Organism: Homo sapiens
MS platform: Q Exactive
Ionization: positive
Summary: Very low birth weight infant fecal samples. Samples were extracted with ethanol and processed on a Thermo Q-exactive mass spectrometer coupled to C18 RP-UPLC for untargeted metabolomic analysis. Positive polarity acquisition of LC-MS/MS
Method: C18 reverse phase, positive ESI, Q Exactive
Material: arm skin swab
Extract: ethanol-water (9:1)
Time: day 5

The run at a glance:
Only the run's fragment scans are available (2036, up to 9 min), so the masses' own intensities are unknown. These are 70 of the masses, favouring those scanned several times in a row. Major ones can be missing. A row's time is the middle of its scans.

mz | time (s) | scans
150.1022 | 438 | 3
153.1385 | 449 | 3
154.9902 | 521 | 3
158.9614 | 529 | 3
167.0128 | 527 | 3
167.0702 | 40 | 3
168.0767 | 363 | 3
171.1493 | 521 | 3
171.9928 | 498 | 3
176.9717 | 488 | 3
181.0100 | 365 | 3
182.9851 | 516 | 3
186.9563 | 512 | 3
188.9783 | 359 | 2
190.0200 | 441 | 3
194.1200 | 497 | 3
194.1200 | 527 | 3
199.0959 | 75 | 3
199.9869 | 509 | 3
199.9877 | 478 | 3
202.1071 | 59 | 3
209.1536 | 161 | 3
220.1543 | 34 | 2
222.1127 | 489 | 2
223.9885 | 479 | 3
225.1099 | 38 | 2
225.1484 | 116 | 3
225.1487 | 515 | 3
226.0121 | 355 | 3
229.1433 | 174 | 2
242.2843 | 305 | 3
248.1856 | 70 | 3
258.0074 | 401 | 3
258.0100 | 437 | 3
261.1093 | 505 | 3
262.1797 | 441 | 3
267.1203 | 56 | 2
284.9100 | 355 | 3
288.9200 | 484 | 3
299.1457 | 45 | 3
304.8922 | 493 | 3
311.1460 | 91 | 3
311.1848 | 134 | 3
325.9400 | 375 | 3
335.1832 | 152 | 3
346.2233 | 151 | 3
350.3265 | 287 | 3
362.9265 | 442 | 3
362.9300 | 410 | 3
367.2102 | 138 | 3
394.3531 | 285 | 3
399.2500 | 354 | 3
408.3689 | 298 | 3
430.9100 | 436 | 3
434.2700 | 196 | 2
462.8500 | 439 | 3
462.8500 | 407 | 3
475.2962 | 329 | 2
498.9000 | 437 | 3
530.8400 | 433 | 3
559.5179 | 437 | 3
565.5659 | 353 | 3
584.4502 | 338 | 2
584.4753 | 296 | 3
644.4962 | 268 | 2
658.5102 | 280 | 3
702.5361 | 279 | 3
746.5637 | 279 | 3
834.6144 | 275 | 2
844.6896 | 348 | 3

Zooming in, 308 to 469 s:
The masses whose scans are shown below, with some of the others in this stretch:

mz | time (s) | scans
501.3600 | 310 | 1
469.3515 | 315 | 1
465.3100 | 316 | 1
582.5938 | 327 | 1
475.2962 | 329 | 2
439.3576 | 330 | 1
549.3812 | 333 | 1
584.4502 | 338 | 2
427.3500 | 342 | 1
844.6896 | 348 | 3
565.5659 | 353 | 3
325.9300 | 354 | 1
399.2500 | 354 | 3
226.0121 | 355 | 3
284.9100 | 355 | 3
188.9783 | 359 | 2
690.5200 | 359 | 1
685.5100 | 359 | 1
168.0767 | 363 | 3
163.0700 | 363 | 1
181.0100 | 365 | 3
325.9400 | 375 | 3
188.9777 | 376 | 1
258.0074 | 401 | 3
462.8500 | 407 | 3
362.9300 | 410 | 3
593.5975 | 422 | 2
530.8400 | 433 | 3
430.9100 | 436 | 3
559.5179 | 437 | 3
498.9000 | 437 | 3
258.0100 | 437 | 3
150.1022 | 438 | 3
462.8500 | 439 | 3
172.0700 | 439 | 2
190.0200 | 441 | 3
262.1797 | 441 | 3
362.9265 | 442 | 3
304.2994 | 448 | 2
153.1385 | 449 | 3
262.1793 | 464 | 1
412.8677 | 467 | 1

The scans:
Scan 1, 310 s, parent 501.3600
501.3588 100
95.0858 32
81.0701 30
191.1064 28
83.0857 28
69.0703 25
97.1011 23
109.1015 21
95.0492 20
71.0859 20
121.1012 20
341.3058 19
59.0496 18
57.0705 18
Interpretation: By mass alone: 109.1015 C8H13+, 97.1011 C7H13+, 95.0858 C7H11+, 83.0857 C6H11+, 81.0701 C6H9+, 71.0859 C5H11+, 69.0703 C5H9+, 59.0496 C3H7O+, 57.0705 C4H9+. Candidate ion formulas, none certain: C28H53O5S+, score 0.32; C31H49O5+, score 0.17. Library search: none.

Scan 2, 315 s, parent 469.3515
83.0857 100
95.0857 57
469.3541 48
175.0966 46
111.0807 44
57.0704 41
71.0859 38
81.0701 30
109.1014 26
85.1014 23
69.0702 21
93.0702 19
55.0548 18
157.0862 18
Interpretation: Tentative composition C27H49O6+. (p = 0.88).
Peaks: 469.3541 C27H49O6+ precursor | 175.0966 C8H15O4+ | 157.0862 C8H13O3+ | 111.0807 C7H11O+ | 109.1014 C8H13+ | 95.0857 C7H11+ | 93.0702 C7H9+ | 85.1014 C6H13+ | 83.0857 C6H11+ | 81.0701 C6H9+ | 71.0859 C5H11+ | 69.0702 C5H9+ | 57.0704 C4H9+ | 55.0548 C4H7+

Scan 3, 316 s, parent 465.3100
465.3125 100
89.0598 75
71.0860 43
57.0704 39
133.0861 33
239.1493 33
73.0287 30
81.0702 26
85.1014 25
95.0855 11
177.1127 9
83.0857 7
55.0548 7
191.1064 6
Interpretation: By mass alone: 133.0861 C6H13O3+, 95.0855 C7H11+, 89.0598 C4H9O2+, 85.1014 C6H13+, 83.0857 C6H11+, 81.0702 C6H9+, 73.0287 C3H5O2+, 71.0860 C5H11+, 57.0704 C4H9+, 55.0548 C4H7+. Often a marker: 133.0861 (polyethylene glycol unit), 89.0598 (polyethylene glycol unit); isomers are possible. No formula scored well. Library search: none.

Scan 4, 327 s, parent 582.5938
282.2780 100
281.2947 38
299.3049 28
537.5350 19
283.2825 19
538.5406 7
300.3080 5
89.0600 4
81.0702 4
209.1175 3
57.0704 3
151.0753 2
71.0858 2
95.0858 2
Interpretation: Tentative composition C36H76N3O2+. (p = 0.58).
Chance of each structure for C36H72N2O2 [M+NH4]+: N-[2-(hexadecanoylamino)ethyl]octadecanamide, CCCCCCCCCCCCCCCCCC(=O)NCCNC(=O)CCCCCCCCCCCCCCC: 0.16 | other: 0.84
Peaks: 537.5350 C34H69N2O2+ (loss of C2H7N) | 299.3049 C18H39N2O+ | 282.2780 C18H36NO+ | 281.2947 C18H37N2+

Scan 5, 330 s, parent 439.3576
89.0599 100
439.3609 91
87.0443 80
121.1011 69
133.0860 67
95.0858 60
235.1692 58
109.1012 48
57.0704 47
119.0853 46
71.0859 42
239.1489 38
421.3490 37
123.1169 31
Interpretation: Mass differences fit H2O to 421.3490. By mass alone: 123.1169 C9H15+, 119.0853 C9H11+, 109.1012 C8H13+, 95.0858 C7H11+, 89.0599 C4H9O2+, 87.0443 C4H7O2+, 71.0859 C5H11+, 57.0704 C4H9+. Often a marker: 89.0599 (polyethylene glycol unit); isomers are possible. No formula scored well. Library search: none. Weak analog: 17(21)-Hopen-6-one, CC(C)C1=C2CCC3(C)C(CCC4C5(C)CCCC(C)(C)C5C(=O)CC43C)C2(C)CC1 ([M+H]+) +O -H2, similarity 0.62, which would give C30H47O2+.

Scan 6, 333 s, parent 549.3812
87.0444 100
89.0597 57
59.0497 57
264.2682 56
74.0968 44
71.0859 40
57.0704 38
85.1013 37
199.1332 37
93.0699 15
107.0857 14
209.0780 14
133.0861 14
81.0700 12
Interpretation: By mass alone: 133.0861 C6H13O3+, 107.0857 C8H11+, 93.0699 C7H9+, 89.0597 C4H9O2+, 87.0444 C4H7O2+, 85.1013 C6H13+, 81.0700 C6H9+, 74.0968 C4H12N+, 71.0859 C5H11+, 59.0497 C3H7O+, 57.0704 C4H9+. Often a marker: 89.0597 (polyethylene glycol unit); isomers are possible. No formula scored well. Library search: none.

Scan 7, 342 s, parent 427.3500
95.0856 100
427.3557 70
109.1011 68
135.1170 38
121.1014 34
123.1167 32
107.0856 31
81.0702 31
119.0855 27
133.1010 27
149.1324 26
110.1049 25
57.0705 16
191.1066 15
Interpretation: By mass alone: 149.1324 C11H17+, 135.1170 C10H15+, 133.1010 C10H13+, 123.1167 C9H15+, 119.0855 C9H11+, 109.1011 C8H13+, 107.0856 C8H11+, 95.0856 C7H11+, 81.0702 C6H9+, 57.0705 C4H9+. No formula scored well. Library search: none.

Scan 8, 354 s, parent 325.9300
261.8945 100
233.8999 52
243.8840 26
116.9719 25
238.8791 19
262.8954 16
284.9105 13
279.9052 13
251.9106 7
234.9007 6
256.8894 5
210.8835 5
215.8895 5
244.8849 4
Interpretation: Reads as inorganic or metal-containing ion. (p = 0.80)

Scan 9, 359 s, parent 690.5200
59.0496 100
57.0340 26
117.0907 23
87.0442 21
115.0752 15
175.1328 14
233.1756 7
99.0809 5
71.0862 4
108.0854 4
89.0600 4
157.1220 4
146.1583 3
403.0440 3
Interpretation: By mass alone: 99.0809 C6H11O+, 87.0442 C4H7O2+, 59.0496 C3H7O+, 57.0340 C3H5O+. Candidate ion formulas, none certain: C41H73NO5P+, score 0.10. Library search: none.

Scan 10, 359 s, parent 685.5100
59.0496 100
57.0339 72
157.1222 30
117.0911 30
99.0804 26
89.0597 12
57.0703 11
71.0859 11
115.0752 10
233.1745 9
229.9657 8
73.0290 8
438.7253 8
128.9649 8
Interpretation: By mass alone: 89.0597 C4H9O2+, 73.0290 C3H5O2+, 71.0859 C5H11+, 59.0496 C3H7O+, 57.0703 C4H9+, 57.0339 C3H5O+. Candidate ion formulas, none certain: C35H73O12+, score 0.19. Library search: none.

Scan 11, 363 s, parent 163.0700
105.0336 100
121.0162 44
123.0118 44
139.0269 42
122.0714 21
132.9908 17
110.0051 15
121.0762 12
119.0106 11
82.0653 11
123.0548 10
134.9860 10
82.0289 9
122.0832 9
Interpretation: No formula scored well. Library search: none.

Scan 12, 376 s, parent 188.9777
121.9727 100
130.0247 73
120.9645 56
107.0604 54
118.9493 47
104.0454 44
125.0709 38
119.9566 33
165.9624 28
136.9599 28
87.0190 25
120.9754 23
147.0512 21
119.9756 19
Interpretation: Reads as inorganic or metal-containing ion. A better scan would help confirm this. (p = 0.76)

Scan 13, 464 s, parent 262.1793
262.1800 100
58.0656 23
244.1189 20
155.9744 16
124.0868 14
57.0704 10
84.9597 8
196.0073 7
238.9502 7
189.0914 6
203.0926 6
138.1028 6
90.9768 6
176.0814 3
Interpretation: The ion is C16H24NO2+. A better scan would help confirm this.

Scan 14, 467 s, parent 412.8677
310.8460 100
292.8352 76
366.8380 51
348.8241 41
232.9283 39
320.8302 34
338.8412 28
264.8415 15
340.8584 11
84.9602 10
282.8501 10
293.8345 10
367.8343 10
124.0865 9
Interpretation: Reads as inorganic or metal-containing ion. (p = 0.80)

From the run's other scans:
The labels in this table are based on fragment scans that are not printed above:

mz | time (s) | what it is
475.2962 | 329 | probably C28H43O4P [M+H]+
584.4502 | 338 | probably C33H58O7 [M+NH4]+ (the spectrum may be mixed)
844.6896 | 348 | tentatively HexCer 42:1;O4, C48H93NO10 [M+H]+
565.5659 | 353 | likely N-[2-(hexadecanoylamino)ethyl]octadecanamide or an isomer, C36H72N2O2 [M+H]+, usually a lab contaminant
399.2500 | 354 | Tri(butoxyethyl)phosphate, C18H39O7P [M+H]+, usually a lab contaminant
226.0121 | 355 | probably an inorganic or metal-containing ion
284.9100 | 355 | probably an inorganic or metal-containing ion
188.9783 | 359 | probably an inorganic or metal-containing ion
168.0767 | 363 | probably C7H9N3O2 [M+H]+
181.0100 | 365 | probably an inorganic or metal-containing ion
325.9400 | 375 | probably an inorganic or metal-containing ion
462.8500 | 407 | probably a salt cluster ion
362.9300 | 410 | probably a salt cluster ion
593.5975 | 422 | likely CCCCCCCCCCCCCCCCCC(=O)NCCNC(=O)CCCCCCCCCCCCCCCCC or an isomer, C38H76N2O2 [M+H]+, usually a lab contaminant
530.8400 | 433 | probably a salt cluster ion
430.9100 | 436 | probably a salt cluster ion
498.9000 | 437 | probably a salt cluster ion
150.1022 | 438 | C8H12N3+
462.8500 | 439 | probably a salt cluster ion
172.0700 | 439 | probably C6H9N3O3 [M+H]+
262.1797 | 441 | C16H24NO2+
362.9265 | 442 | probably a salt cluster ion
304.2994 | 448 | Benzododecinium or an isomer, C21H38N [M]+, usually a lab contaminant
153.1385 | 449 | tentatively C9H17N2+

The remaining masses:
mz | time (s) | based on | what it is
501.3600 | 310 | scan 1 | unknown
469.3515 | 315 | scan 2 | tentatively C27H49O6+
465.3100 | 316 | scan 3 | unknown
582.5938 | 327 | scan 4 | tentatively C36H76N3O2+
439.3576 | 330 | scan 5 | unknown
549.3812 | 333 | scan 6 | unknown
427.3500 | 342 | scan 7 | unknown
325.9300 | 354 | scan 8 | probably an inorganic or metal-containing ion
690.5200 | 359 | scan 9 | unknown
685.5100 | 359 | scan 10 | unknown
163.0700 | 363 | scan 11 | unknown
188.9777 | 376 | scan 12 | probably an inorganic or metal-containing ion
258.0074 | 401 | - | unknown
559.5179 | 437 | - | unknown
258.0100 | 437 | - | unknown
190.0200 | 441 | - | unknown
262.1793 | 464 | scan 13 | probably C16H24NO2+
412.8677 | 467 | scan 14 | probably an inorganic or metal-containing ion